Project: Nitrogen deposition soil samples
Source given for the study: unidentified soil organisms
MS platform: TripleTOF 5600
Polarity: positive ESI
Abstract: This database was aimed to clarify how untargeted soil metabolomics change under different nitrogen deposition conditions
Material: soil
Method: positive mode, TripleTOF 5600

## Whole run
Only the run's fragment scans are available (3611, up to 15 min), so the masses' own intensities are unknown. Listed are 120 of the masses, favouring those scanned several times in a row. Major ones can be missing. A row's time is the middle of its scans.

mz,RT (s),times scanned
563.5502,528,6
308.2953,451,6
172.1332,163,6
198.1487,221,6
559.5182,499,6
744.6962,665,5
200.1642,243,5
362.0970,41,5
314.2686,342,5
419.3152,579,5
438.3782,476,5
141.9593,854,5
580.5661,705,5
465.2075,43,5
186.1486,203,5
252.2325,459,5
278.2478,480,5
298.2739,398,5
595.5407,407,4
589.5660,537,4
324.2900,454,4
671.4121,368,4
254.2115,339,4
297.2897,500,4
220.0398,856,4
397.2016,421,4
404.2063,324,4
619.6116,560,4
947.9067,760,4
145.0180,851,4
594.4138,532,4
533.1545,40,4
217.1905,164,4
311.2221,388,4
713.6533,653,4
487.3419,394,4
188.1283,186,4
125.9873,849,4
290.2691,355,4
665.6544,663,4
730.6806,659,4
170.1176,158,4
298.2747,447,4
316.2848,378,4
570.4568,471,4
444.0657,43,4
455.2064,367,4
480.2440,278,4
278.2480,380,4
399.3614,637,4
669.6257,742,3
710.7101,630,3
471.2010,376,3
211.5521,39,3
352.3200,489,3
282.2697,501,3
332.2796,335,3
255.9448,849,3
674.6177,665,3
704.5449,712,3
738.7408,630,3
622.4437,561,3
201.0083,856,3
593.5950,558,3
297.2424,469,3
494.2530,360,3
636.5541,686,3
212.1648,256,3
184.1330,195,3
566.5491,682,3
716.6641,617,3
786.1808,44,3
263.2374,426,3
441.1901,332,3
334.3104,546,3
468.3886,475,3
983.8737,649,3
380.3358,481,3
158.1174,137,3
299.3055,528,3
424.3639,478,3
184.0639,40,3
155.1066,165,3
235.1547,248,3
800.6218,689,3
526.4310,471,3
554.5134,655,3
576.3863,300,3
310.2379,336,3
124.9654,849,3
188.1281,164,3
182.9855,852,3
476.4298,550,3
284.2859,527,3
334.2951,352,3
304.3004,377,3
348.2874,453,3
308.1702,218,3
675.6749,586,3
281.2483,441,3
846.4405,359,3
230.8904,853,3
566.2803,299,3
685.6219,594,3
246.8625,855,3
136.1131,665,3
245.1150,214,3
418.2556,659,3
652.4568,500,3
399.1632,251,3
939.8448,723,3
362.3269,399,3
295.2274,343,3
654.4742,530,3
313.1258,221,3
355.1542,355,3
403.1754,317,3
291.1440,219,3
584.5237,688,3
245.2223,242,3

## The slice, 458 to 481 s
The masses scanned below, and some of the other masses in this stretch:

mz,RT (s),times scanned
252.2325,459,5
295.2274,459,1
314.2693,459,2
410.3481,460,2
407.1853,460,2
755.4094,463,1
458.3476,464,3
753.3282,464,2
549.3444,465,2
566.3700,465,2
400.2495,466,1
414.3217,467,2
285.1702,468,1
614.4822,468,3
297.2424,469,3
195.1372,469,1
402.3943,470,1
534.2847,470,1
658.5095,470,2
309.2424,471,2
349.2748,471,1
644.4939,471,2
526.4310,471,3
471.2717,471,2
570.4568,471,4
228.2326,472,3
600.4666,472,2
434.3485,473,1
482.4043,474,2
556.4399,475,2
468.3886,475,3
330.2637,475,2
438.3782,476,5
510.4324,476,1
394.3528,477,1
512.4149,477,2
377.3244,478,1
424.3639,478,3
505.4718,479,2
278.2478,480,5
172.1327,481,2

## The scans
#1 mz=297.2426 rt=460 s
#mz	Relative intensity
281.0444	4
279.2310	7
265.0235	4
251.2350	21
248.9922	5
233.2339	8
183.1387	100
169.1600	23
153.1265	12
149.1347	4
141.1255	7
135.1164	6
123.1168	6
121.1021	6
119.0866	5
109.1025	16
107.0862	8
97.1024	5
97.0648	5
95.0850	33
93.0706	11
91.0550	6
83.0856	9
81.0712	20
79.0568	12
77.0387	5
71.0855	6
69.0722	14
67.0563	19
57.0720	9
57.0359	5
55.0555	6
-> Ion formula C18H33O3+; adduct and structure open. This scan alone may not settle the call.
Peak formulas, by exact mass:
  55.0555 C4H7+
  71.0855 C5H11+
  77.0387 C6H5+
  81.0712 C6H9+
  83.0856 C6H11+
  91.0550 C7H7+
  93.0706 C7H9+
  95.0850 C7H11+
  97.0648 C6H9O+
  97.1024 C7H13+
  107.0862 C8H11+ (loss of C10H22O3)
  109.1025 C8H13+ (loss of C10H20O3)
  119.0866 C9H11+
  121.1021 C9H13+ (loss of C9H20O3)
  123.1168 C9H15+ (loss of C9H18O3)
  135.1164 C10H15+ (loss of C8H18O3)
  153.1265 C10H17O+ (loss of C8H16O2)
  169.1600 C11H21O+ (loss of C7H12O2)
  183.1387 C11H19O2+ (loss of C7H14O)
  251.2350 C17H31O+ (loss of CH2O2)
  279.2310 C18H31O2+ (loss of H2O)

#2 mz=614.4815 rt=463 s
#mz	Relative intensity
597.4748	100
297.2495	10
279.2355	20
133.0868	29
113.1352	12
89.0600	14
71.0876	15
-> Ion formula C31H68NO10+; adduct and structure open. This scan alone may not settle the call.

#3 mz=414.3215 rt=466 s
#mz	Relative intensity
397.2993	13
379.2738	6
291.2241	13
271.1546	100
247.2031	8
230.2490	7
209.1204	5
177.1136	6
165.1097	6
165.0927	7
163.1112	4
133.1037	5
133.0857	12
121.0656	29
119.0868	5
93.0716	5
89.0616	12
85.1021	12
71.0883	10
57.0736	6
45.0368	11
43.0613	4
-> Likely formula C23H40O5 ([M+NH4]+, ion C23H44NO5+).
Peak formulas, by exact mass:
  85.1021 C6H13+
  93.0716 C7H9+
  119.0868 C9H11+
  121.0656 C8H9O+
  163.1112 C11H15O+
  165.0927 C10H13O2+
  230.2490 C14H32NO+ (loss of C9H12O4)
  271.1546 C14H23O5+ (loss of C9H21N)
  397.2993 C23H41O5+ (loss of NH3)

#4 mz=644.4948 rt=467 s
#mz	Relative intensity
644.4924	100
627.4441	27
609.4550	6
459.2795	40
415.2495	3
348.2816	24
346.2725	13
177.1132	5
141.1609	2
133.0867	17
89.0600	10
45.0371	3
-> Likely formula C32H66O11 ([M+NH4]+, ion C32H70NO11+).
Structure candidates for C32H66O11 [M+NH4]+, most likely first:
  CCCCCCCCCCCCOCCOCCOCCOCCOCCOCCOCCOCCOCCOCCO 0.46
  CC(C)CC(C)CC(CC(C)C)OCCOCCOCCOCCOCCOCCOCCOCCOCCOCCO 0.05
  CCCCCCOCCOCCOCCOCCOCCOCCOCCOCCOCCOCCOCCCCCC 0.04
  something else 0.45
Peak formulas, by exact mass:
  89.0600 C4H9O2+
  133.0867 C6H13O3+
  177.1132 C8H17O4+
  459.2795 C20H43O11+ (loss of C12H27N)
  609.4550 C32H65O10+ (loss of H2O + NH3)
  644.4924 precursor

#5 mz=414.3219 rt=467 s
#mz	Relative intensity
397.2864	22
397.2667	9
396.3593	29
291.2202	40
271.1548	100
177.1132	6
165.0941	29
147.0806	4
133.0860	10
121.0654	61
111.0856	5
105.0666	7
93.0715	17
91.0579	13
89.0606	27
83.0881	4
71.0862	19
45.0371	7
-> Ion formula C23H44NO5+; adduct and structure open.
Peak formulas, by exact mass:
  71.0862 C5H11+
  93.0715 C7H9+
  121.0654 C8H9O+
  147.0806 C10H11O+
  271.1548 C14H23O5+ (loss of C9H21N)
  291.2202 C15H31O5+ (loss of C8H13N)

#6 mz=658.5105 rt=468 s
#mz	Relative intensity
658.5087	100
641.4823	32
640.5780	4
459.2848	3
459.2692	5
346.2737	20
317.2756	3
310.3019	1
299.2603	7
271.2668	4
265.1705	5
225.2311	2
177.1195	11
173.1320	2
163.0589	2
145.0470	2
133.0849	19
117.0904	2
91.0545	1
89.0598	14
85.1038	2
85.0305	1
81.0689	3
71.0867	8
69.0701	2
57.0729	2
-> Ion formula probably C33H72NO11+.
Peak formulas, by exact mass:
  69.0701 C5H9+
  71.0867 C5H11+
  81.0689 C6H9+
  89.0598 C4H9O2+
  91.0545 C7H7+
  117.0904 C6H13O2+
  133.0849 C6H13O3+
  163.0589 C6H11O5+
  173.1320 C13H17+
  299.2603 C18H35O3+
  346.2737 C22H36NO2+
  459.2848 C20H43O11+ (loss of C13H29N)
  641.4823 C33H69O11+ (loss of NH3)
  658.5087 precursor

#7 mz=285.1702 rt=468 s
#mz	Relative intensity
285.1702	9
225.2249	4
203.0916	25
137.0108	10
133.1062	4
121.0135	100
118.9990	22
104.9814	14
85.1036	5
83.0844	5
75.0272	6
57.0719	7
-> Formula candidates: C15H25O5+ 0.61; C16H29S2+ 0.09. If right, neutral C15H24O5, [M+H]+. If C15H25O5+: assigned product ions: 203.0916 C9H15O5+, 121.0135 C3H5O5+, 118.9990 C3H3O5+, 104.9814 C2HO5+, 83.0844 C6H11+. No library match.

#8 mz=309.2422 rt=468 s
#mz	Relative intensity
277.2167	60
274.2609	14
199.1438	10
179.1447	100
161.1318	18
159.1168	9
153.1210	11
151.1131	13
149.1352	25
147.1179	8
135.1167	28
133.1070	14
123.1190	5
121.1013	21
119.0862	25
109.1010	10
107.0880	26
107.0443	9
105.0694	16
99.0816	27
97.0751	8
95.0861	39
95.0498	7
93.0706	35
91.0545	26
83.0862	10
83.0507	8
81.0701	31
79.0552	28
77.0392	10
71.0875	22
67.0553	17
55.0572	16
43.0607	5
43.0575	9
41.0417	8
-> Tentatively the lipid FA 18:3;O methyl ester (C19H32O3, [M+H]+).
Peak formulas, by exact mass:
  67.0553 C5H7+
  77.0392 C6H5+
  79.0552 C6H7+
  81.0701 C6H9+
  83.0507 C5H7O+
  83.0862 C6H11+
  91.0545 C7H7+
  93.0706 C7H9+
  95.0498 C6H7O+
  95.0861 C7H11+
  99.0816 C6H11O+
  105.0694 C8H9+
  109.1010 C8H13+
  119.0862 C9H11+ (loss of C10H22O3)
  121.1013 C9H13+ (loss of C10H20O3)
  135.1167 C10H15+ (loss of C9H18O3)
  147.1179 C11H15+ (loss of C8H18O3)
  151.1131 C10H15O+ (loss of C9H18O2)
  159.1168 C12H15+
  161.1318 C12H17+ (loss of C7H16O3)
  179.1447 C12H19O+ (loss of C7H14O2)
  277.2167 C18H29O2+ (loss of CH4O)

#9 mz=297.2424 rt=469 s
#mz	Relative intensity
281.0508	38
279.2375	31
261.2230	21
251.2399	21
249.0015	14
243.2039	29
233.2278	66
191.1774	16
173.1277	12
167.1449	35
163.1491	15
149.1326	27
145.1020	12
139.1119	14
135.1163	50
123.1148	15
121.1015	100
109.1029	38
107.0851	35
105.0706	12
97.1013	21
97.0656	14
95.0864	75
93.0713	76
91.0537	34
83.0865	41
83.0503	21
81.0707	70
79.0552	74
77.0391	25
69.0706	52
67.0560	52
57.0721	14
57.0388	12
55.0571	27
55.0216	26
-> Likely formula C18H32O3 ([M+H]+, ion C18H33O3+).
Peak formulas, by exact mass:
  67.0560 C5H7+
  69.0706 C5H9+
  77.0391 C6H5+
  79.0552 C6H7+
  81.0707 C6H9+
  83.0503 C5H7O+
  83.0865 C6H11+
  91.0537 C7H7+
  93.0713 C7H9+
  95.0864 C7H11+
  97.0656 C6H9O+
  97.1013 C7H13+
  105.0706 C8H9+
  107.0851 C8H11+ (loss of C10H22O3)
  109.1029 C8H13+ (loss of C10H20O3)
  121.1015 C9H13+ (loss of C9H20O3)
  135.1163 C10H15+ (loss of C8H18O3)
  139.1119 C9H15O+ (loss of C9H18O2)
  145.1020 C11H13+
  149.1326 C11H17+ (loss of C7H16O3)
  163.1491 C12H19+ (loss of C6H14O3)
  167.1449 C11H19O+ (loss of C7H14O2)
  233.2278 C17H29+ (loss of CH2O2 + H2O)
  251.2399 C17H31O+ (loss of CH2O2)
  261.2230 C18H29O+ (loss of 2 H2O)

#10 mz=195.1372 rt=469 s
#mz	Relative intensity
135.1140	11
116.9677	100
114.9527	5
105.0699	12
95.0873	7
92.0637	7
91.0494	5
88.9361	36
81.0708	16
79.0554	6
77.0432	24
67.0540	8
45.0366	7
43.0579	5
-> Likely formula C12H18O2 ([M+H]+, ion C12H19O2+). Some main peaks are unassigned, so the spectrum may be mixed.

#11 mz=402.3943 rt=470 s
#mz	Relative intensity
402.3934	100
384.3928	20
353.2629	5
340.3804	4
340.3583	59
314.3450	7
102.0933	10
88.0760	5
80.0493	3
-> Ion formula probably C24H52NO3+.
Structure candidates, most likely first:
  2-[2-(2-hydroxyethoxy)ethyl-octadecylamino]ethanol, CCCCCCCCCCCCCCCCCCN(CCO)CCOCCO as [M+H]+ 0.14
  bis(2-hydroxyethyl)-(2-hydroxynonadecyl)-methylazanium, CCCCCCCCCCCCCCCCCC(O)C[N+](C)(CCO)CCO as [M]+ 0.04
  something else 0.82
Peak formulas, by exact mass:
  80.0493 C5H6N+
  88.0760 C4H10NO+
  314.3450 C20H44NO+ (loss of C4H8O2)
  340.3583 C22H46NO+ (loss of C2H6O2)
  402.3934 precursor

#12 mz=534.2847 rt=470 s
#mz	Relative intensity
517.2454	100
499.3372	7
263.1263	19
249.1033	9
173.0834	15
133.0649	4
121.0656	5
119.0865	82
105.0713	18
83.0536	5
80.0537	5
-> Fragments with one fitting formula: 119.0865 C9H11+. Formula candidates: C25H45NO9P+ 0.10. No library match.

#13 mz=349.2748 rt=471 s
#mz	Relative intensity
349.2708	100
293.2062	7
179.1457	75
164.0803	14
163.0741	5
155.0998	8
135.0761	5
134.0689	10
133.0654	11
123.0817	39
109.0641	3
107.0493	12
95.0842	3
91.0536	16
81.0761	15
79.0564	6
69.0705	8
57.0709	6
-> Ion formula C22H37O3+; adduct and structure open. This scan alone may not settle the call.

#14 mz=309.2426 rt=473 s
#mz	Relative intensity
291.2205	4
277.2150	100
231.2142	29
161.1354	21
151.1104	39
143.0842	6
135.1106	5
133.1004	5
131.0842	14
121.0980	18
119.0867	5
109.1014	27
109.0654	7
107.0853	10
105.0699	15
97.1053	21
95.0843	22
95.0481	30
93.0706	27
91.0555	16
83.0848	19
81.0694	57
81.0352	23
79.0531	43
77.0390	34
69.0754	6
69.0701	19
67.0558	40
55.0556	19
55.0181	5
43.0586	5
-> Likely the lipid FA 18:3;O methyl ester (C19H32O3, [M+H]+).
Peak formulas, by exact mass:
  55.0181 C3H3O+
  55.0556 C4H7+
  67.0558 C5H7+
  69.0701 C5H9+
  77.0390 C6H5+
  79.0531 C6H7+
  81.0352 C5H5O+
  81.0694 C6H9+
  83.0848 C6H11+
  91.0555 C7H7+
  93.0706 C7H9+
  95.0481 C6H7O+
  95.0843 C7H11+
  105.0699 C8H9+
  107.0853 C8H11+
  109.0654 C7H9O+
  109.1014 C8H13+
  119.0867 C9H11+ (loss of C10H22O3)
  131.0842 C10H11+
  133.1004 C10H13+ (loss of C9H20O3)
  151.1104 C10H15O+ (loss of C9H18O2)
  277.2150 C18H29O2+ (loss of CH4O)

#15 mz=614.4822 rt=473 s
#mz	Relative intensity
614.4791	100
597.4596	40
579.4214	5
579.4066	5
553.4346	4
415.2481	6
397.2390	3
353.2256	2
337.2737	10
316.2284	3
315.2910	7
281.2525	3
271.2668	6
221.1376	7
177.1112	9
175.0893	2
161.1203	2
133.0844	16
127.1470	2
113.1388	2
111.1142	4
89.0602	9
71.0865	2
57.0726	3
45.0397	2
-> Likely formula C31H64O10 ([M+NH4]+, ion C31H68NO10+).
Structure candidates for C31H64O10 [M+NH4]+, most likely first:
  CCCCCCCCCCCCCOCCOCCOCCOCCOCCOCCOCCOCCOCCO 0.27
  CC(C)CCCCCCCCCCOCCOCCOCCOCCOCCOCCOCCOCCOCCO 0.08
  something else 0.65
Peak formulas, by exact mass:
  71.0865 C5H11+
  89.0602 C4H9O2+
  127.1470 C9H19+
  177.1112 C8H17O4+
  221.1376 C10H21O5+
  315.2910 C19H39O3+
  316.2284 C20H30NO2+
  337.2737 C21H37O3+
  553.4346 C29H61O9+ (loss of C2H7NO)
  597.4596 C31H65O10+ (loss of NH3)
  614.4791 precursor

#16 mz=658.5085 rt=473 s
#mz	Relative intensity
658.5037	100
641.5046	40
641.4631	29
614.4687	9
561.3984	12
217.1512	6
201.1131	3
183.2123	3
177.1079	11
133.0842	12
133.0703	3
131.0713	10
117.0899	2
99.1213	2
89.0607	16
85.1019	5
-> Fragments with one fitting formula: 89.0607 C4H9O2+, 85.1019 C6H13+. No formula scored well. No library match.

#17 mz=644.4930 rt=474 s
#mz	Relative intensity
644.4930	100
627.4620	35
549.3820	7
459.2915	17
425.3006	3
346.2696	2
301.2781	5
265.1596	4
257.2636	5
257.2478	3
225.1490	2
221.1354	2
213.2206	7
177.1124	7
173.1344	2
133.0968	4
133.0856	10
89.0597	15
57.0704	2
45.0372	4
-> Ion formula probably C32H70NO11+.

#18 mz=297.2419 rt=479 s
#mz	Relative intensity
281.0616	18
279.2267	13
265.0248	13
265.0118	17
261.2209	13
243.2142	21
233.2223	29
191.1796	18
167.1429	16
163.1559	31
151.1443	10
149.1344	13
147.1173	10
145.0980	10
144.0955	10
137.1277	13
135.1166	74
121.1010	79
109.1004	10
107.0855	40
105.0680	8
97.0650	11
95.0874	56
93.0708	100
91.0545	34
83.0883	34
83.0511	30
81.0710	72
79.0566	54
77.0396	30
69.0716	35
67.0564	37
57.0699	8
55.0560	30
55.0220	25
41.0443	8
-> Likely formula C18H32O3 ([M+H]+, ion C18H33O3+).
Peak formulas, by exact mass:
  55.0560 C4H7+
  57.0699 C4H9+
  69.0716 C5H9+
  77.0396 C6H5+
  81.0710 C6H9+
  91.0545 C7H7+
  93.0708 C7H9+
  97.0650 C6H9O+
  107.0855 C8H11+ (loss of C10H22O3)
  109.1004 C8H13+ (loss of C10H20O3)
  121.1010 C9H13+ (loss of C9H20O3)
  135.1166 C10H15+ (loss of C8H18O3)
  147.1173 C11H15+
  149.1344 C11H17+ (loss of C7H16O3)
  167.1429 C11H19O+ (loss of C7H14O2)
  191.1796 C14H23+ (loss of C4H10O3)
  261.2209 C18H29O+ (loss of 2 H2O)

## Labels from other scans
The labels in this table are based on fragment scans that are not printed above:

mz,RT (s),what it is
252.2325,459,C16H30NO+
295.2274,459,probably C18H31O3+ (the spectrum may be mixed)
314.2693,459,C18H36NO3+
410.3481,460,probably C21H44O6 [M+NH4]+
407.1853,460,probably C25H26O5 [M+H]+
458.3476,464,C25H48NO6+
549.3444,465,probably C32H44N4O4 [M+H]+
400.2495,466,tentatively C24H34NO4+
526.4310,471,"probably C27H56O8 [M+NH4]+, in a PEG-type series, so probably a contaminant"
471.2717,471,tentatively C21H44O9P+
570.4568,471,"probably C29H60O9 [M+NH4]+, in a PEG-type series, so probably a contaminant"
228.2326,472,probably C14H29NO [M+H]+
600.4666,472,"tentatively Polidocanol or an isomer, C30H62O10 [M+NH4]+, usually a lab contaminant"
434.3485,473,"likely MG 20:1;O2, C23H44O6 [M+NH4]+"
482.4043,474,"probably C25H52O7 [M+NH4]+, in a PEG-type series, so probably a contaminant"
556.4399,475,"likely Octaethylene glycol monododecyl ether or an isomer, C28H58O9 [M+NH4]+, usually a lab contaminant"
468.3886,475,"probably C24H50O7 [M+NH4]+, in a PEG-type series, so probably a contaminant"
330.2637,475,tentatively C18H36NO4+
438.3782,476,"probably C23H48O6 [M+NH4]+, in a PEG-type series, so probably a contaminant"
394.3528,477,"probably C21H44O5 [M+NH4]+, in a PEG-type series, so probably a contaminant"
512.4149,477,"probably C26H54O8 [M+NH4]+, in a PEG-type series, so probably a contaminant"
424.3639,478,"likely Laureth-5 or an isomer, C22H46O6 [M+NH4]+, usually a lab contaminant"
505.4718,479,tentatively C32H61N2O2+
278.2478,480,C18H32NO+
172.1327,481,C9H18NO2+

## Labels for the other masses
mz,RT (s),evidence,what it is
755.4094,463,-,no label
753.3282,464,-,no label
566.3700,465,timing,probably [M+NH4]+ of the molecule that gives 549.3444 (C32H44N4O4)
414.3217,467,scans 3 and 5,probably C23H40O5 [M+NH4]+
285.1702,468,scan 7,no label
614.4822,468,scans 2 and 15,"probably C31H64O10 [M+NH4]+, in a PEG-type series, so probably a contaminant"
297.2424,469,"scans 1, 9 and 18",probably C18H32O3 [M+H]+
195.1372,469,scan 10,probably C12H18O2 [M+H]+ (the spectrum may be mixed)
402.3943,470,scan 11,tentatively C24H52NO3+
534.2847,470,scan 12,no label
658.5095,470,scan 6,"tentatively C33H72NO11+, in a PEG-type series, so probably a contaminant"
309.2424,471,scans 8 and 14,"likely FA 18:3;O methyl ester, C19H32O3 [M+H]+"
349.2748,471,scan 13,probably C22H37O3+
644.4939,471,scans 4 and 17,"probably C32H66O11 [M+NH4]+, in a PEG-type series, so probably a contaminant"
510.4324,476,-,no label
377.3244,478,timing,"probably [M+H]+ of the molecule that gives 394.3528 (C21H44O5), in a PEG-type series, so probably a contaminant"

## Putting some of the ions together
- At 465 s, 2 masses probably come from one molecule, C32H44N4O4: 549.3444 [M+H]+ and 566.3700 [M+NH4]+.
- At 477 s, 2 masses probably come from one molecule, C21H44O5, in a PEG-type series, so probably a contaminant: 394.3528 [M+NH4]+ and 377.3244 [M+H]+.